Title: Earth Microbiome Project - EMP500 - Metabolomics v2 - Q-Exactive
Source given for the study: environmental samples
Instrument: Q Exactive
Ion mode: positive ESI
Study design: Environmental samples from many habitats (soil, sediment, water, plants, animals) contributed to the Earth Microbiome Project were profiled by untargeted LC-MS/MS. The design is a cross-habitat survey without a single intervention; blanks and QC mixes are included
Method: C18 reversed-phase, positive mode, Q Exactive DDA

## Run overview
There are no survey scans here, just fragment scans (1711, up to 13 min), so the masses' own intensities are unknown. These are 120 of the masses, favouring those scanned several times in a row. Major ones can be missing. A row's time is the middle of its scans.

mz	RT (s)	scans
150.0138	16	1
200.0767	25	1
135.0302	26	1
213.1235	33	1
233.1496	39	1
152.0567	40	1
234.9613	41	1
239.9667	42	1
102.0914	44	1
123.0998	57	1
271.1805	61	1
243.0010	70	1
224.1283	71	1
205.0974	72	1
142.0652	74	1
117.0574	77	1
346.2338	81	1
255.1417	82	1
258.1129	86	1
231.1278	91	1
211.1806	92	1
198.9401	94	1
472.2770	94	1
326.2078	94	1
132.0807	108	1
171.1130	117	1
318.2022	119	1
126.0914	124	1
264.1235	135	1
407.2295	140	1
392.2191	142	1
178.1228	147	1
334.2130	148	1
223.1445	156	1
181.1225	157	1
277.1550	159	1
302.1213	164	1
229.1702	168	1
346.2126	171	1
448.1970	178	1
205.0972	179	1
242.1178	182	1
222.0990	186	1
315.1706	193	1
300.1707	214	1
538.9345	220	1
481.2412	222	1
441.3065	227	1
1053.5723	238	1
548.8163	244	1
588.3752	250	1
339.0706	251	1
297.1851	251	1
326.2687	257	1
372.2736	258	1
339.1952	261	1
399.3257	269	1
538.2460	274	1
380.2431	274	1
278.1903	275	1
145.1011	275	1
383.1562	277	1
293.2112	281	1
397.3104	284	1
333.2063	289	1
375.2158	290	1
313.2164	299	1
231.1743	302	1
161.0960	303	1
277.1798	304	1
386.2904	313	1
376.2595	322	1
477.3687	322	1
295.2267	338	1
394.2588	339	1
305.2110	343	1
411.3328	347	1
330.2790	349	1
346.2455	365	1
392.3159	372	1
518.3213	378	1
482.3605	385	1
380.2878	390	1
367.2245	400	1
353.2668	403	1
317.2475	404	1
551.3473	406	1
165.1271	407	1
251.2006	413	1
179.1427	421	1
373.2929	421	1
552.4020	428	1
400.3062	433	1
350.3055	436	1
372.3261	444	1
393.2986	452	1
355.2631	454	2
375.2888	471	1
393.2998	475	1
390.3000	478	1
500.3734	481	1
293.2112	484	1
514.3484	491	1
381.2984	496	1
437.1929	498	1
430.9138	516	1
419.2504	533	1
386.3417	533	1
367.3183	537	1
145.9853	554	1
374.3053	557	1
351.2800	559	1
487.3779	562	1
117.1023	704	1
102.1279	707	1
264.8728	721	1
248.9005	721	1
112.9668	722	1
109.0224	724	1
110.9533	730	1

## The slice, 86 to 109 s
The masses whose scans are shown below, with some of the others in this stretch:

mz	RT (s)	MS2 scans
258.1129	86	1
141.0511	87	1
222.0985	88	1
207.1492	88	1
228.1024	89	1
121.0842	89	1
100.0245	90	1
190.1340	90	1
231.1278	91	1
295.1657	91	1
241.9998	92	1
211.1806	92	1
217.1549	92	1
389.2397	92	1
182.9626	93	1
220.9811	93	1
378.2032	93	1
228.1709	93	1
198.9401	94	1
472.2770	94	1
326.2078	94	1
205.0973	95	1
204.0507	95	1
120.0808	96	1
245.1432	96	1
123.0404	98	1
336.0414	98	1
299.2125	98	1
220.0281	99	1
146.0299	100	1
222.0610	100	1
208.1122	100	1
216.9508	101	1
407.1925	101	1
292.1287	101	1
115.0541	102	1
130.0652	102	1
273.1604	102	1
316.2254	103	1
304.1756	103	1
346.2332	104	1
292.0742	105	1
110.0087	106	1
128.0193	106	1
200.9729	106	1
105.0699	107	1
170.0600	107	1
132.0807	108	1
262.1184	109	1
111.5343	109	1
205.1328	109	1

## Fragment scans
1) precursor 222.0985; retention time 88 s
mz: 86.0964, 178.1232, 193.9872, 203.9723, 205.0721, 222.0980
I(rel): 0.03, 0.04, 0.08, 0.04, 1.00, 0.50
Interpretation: Ion formula C9H12N5O2+; adduct and structure open.

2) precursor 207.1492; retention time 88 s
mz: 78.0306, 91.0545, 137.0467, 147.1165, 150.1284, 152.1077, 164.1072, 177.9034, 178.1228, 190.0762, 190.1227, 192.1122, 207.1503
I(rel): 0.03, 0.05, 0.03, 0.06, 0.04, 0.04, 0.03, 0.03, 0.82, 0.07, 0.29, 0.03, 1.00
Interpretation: C12H19N2O+; most likely C12H18N2O as [M+H]+. No structure assigned.
Candidates for C12H18N2O [M+H]+, with the chance of each: 2-cyclohexyl-4,5,6,7-tetrahydro-[1,3]oxazolo[5,4-c]pyridine, C1CCC(c2nc3c(o2)CNCC3)CC1: 10% | none of these: 90%

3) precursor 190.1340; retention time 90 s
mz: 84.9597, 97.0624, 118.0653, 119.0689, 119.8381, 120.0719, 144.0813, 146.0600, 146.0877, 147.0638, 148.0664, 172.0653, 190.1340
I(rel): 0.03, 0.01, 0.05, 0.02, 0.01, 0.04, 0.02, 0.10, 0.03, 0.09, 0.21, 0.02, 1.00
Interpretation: Fragments with one fitting formula: 144.0813 C10H10N+, 118.0653 C8H8N+. Formula: undetermined. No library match.

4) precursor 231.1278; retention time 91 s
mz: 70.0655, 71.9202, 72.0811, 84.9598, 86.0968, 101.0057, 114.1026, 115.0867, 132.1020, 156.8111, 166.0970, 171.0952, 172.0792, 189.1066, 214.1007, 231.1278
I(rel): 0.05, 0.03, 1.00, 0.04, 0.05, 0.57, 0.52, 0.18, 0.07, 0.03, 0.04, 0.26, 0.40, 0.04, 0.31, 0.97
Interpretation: C9H19N4OS+; most likely C9H18N4OS as [M+H]+. No structure assigned. Likely class: Carboxylic acids and derivatives.
Candidates for C9H18N4OS [M+H]+, with the chance of each: CSC=CC(=O)NCCCCNC(=N)N (in silico): 16% | CSC=CC(=O)NC(=N)NCCCCN (in silico): 4% | none of these: 80%

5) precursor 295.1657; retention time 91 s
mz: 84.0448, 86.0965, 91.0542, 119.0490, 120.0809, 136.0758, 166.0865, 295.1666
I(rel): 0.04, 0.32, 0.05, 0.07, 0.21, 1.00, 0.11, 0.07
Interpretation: [M+H]+ of H-Tyr-Leu-OH (C15H22N2O4); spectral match. CC(C)CC(NC(=O)C(N)Cc1ccc(O)cc1)C(=O)O Stereochemistry is not determined. Compound class: Organic acids and derivatives > Carboxylic acids and derivatives.

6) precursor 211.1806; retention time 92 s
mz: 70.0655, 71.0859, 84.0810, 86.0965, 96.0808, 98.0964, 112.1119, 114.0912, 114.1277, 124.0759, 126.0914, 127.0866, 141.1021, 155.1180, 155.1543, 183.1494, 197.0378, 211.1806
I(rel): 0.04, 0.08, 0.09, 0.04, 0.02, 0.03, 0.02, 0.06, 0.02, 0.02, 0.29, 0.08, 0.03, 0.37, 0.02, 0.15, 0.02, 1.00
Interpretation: Ion formula C12H23N2O+; adduct and structure open.

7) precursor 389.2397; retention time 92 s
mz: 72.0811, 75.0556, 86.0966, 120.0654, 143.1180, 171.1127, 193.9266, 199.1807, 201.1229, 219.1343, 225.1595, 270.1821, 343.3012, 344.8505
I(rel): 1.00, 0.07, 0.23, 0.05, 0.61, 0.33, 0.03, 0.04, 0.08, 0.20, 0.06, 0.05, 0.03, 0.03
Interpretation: C17H33N4O6+; most likely C17H32N4O6 as [M+H]+. No structure assigned. Likely class: Polypeptides.
Candidates for C17H32N4O6 [M+H]+, with the chance of each: CCC(C)C(NC(=O)CN)C(=O)NC(C(=O)NC(C(=O)O)C(C)O)C(C)C (in silico): 13% | none of these: 87%

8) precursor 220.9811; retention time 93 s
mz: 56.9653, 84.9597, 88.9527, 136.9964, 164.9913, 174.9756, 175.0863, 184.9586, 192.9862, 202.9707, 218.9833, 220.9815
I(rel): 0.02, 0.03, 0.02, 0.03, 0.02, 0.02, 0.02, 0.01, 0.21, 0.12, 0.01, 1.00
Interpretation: Likely inorganic or metal-containing ion.

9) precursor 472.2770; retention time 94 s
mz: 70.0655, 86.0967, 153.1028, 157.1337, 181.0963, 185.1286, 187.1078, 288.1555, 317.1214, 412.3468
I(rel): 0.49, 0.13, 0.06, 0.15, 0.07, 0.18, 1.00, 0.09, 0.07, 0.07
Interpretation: C21H38N5O7+; most likely C21H37N5O7 as [M+H]+. No structure assigned. Likely class: Polypeptides.

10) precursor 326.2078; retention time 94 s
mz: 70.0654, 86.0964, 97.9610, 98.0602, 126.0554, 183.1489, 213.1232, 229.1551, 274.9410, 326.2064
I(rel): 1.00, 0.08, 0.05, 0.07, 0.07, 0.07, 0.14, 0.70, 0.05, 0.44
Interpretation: C16H28N3O4+; most likely C16H27N3O4 as [M+H]+. No structure assigned.
Candidates for C16H27N3O4 [M+H]+, with the chance of each: Pro-Ile-Pro, CCC(C)C(NC(=O)C1CCCN1)C(=O)N1CCCC1C(=O)O: 15% | Ile-Pro-Pro, CCC(C)C(N)C(=O)N1CCCC1C(=O)N1CCCC1C(=O)O: 8% | Pro-Leu-Pro, CC(C)CC(NC(=O)C1CCCN1)C(=O)N1CCCC1C(=O)O: 7% | none of these: 70%

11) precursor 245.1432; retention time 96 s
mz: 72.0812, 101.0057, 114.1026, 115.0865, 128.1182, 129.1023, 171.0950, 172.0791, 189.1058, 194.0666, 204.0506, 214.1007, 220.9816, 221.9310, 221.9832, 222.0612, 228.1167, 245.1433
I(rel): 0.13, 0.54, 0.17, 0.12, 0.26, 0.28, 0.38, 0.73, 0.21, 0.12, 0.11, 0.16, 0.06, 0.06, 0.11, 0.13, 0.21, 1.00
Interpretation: Formula only (level 4): C10H20N4OS, [M+H]+.

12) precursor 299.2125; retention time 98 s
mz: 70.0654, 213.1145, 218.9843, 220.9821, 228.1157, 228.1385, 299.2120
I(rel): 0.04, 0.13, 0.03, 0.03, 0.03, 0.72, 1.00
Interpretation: Fragments with one fitting formula: 70.0654 C4H8N+. Tentative formulas, best first: C19H27N2O+ 0.37. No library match.

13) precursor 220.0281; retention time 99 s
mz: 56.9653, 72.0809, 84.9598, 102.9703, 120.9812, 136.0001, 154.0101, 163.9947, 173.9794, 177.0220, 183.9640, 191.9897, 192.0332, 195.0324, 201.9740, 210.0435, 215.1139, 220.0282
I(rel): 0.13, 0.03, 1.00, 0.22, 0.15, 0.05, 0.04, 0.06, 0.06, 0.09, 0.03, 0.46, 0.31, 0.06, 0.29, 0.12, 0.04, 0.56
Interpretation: Likely calcium adduct ion: CaC9H10NO3+.

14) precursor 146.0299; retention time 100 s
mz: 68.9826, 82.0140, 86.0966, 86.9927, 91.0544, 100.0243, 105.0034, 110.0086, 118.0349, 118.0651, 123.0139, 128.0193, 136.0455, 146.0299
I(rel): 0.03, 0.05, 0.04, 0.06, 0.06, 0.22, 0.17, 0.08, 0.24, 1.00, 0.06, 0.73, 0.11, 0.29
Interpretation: Likely magnesium adduct ion: MgC3H8NO4+. A better scan would help confirm this.

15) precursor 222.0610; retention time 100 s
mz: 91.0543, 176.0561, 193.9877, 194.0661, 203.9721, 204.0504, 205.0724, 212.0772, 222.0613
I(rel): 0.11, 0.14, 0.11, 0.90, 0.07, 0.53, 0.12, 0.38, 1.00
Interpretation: Precursor loses H2O to 204.0504, CO to 194.0661, CH2O2 to 176.0561. Formula: undetermined. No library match.

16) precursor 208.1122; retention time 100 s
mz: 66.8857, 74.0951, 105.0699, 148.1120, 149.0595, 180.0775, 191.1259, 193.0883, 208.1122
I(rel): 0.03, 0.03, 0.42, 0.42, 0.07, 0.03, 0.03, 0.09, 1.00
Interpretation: C15H14N+; most likely C15H13N as [M+H]+. No structure assigned.
Candidates, with the chance of each: 2-(2,6-dimethylphenyl)-6-ethynylpyridine, C#Cc1cccc(-c2c(C)cccc2C)n1 as [M+H]+: 11% | 10-methyl-11H-benzo[c][1]benzazepine, Cc1cccc2c1Cc1ccccc1N=C2 as [M+H]+: 5% | N-phenethylbenzamide, O=C(NCCc1ccccc1)c1ccccc1 as [M+H-H2O]+: 4% | 2-(2,6-dimethylphenyl)benzonitrile, Cc1cccc(C)c1-c1ccccc1C#N as [M+H]+: 3% | none of these: 77%

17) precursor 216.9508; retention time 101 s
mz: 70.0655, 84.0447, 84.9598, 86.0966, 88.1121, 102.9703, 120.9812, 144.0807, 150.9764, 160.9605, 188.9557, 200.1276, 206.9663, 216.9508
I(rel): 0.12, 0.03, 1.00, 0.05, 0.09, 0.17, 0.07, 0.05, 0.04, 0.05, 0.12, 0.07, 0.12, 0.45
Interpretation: Precursor loses CO to 188.9557. Formula: undetermined. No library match.

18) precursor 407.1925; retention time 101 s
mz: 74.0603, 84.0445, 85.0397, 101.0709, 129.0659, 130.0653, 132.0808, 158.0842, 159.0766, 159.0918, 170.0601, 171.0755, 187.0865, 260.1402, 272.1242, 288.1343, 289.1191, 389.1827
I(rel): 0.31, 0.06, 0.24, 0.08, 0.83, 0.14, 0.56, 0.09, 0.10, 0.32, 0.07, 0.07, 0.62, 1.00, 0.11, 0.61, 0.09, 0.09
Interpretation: Ion formula probably C19H27N4O6+. This ion alone may not settle the call.

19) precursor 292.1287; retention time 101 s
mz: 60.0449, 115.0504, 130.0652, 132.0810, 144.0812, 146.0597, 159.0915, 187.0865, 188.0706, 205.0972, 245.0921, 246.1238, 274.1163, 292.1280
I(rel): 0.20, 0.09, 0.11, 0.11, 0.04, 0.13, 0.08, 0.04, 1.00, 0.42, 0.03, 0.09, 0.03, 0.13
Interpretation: Likely NC(CO)C(=O)NC(Cc1c[nH]c2ccccc12)C(=O)O or a close isomer (C14H17N3O4, [M+H]+). Likely class: Carboxylic acids and derivatives.

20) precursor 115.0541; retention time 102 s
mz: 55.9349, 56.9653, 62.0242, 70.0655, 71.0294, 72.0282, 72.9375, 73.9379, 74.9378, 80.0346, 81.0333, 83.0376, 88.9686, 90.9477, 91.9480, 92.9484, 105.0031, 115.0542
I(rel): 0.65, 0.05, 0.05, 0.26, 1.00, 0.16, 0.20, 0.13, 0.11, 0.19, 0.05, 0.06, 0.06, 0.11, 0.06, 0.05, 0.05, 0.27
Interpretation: Likely inorganic or metal-containing ion. A better scan would help confirm this.

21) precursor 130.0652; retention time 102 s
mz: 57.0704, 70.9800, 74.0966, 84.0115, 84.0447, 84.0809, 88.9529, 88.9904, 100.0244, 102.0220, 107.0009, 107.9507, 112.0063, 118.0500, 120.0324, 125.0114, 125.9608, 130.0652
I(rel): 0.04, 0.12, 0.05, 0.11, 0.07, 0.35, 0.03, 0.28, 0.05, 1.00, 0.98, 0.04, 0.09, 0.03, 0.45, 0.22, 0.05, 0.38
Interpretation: Ion formula probably C9H8N+. A better scan would help confirm this. Much of the strong signal is not assigned to this ion.

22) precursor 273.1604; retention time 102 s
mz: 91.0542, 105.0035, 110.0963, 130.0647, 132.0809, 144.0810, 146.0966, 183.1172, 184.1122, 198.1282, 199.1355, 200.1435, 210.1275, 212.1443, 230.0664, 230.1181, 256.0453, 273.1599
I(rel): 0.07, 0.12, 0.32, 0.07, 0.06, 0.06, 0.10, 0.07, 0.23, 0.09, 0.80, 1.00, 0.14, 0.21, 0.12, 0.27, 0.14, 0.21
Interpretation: Fragments with one fitting formula: 146.0966 C10H12N+, 132.0809 C9H10N+, 130.0647 C9H8N+, 110.0963 C7H12N+, 91.0542 C7H7+. Tentative formulas, best first: C16H21N2O2+ 0.61. Top candidate: [M+H]+ of C16H20N2O2. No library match.

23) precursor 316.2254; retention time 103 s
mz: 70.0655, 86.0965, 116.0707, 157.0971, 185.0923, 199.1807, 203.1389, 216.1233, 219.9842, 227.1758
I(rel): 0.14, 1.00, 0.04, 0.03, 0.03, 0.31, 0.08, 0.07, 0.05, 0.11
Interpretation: Fragments with one fitting formula: 86.0965 C5H12N+, 70.0655 C4H8N+. Formula: undetermined. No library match.

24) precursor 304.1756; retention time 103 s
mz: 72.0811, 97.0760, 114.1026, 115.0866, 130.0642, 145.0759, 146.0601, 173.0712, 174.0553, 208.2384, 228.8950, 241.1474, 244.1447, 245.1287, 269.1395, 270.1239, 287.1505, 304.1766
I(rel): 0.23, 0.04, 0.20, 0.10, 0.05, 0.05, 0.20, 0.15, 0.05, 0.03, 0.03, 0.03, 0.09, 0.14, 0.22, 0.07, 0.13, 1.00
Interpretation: Precursor loses H2O + NH3 to 269.1395. Ion formula probably C15H22N5O2+.
Candidates for C15H21N5O2 [M+H]+, with the chance of each: N=C(N)NCCCCNC(=O)CC1C(=O)Nc2ccccc21 (in silico): 11% | N=C(N)NCCCCNC(=O)Cc1c[nH]c2ccc(O)cc12 (in silico): 4% | none of these: 85%

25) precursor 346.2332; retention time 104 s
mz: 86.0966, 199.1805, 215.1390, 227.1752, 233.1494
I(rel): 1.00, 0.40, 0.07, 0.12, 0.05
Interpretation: C16H32N3O5+; most likely C16H31N3O5 as [M+H]+. No structure assigned. Likely class: Polypeptides.

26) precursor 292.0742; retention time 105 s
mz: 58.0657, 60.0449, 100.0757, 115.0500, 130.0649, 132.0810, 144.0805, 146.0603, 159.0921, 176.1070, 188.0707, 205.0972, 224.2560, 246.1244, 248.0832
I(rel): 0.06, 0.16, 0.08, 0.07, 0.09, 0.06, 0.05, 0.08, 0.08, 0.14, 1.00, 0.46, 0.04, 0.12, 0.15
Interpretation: Precursor loses CO2 to 248.0832. Fragments with one fitting formula: 159.0921 C10H11N2+, 130.0649 C9H8N+, 115.0500 C4H7N2O2+, 100.0757 C5H10NO+, 60.0449 C2H6NO+. Tentative formulas, best first: C13H14N3O3S+ 0.19. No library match.

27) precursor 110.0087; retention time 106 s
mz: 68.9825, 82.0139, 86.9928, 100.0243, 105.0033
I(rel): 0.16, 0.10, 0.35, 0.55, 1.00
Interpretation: Likely magnesium adduct ion: MgC3H4NO2+.

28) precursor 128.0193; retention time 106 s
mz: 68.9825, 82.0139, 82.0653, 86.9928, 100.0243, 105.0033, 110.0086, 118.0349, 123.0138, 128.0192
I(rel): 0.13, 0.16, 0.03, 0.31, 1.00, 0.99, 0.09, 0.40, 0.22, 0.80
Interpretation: Likely magnesium adduct ion: MgC3H6NO3+.

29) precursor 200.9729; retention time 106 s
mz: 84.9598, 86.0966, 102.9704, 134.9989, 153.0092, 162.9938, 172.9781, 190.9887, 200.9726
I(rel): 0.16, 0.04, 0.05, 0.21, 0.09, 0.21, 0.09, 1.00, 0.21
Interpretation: Likely calcium adduct ion: CaC8H3NO3+.

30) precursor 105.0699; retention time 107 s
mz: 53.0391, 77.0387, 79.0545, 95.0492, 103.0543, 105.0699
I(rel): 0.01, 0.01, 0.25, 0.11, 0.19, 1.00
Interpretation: Ion formula C8H9+; adduct and structure open.

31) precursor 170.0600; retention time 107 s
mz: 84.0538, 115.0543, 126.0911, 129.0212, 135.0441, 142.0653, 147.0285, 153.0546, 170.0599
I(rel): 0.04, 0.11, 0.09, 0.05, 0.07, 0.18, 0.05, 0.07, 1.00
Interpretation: Ion formula C11H8NO+; adduct and structure open.

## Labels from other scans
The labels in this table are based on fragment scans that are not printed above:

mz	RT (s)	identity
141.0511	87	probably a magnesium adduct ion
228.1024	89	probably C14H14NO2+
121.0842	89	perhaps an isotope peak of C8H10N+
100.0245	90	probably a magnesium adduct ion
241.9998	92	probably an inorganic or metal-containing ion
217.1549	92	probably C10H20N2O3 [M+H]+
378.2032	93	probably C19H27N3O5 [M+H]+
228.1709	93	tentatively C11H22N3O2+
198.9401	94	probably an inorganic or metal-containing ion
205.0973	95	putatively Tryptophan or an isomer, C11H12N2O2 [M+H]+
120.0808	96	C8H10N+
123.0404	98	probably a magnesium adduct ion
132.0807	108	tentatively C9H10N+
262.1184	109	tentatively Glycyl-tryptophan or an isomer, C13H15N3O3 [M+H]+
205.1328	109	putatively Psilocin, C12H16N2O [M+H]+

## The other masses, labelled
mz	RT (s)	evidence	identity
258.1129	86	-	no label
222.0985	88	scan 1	C9H12N5O2+
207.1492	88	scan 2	probably C12H18N2O [M+H]+
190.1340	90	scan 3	no label
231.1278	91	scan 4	probably C9H18N4OS [M+H]+
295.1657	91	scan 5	putatively H-Tyr-Leu-OH or an isomer, C15H22N2O4 [M+H]+
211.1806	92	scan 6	C12H23N2O+
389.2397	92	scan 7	probably C17H32N4O6 [M+H]+
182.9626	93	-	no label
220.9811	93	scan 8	probably an inorganic or metal-containing ion
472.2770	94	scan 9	probably C21H37N5O7 [M+H]+
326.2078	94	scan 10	probably C16H27N3O4 [M+H]+
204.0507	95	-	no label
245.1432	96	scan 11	probably C10H20N4OS [M+H]+
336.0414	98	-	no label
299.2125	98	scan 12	no label
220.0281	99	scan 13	probably a calcium adduct ion
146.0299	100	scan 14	probably a magnesium adduct ion
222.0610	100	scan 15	no label
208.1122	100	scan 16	probably C15H13N [M+H]+
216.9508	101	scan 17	no label
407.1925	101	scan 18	tentatively C19H27N4O6+
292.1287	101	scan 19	likely NC(CO)C(=O)NC(Cc1c[nH]c2ccccc12)C(=O)O or an isomer, C14H17N3O4 [M+H]+
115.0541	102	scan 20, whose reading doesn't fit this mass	no label
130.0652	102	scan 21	tentatively C9H8N+ (the spectrum may be mixed)
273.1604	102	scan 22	no label
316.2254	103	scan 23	no label
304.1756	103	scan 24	tentatively C15H22N5O2+
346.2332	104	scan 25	probably C16H31N3O5 [M+H]+
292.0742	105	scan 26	no label
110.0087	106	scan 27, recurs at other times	probably a magnesium adduct ion (perhaps background, or a peak's tail)
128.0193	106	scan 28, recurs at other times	probably a magnesium adduct ion (perhaps background, or a peak's tail)
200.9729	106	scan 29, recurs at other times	probably a calcium adduct ion (perhaps background, or a peak's tail)
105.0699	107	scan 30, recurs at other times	probably C8H9+ (perhaps background, or a peak's tail)
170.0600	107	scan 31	C11H8NO+
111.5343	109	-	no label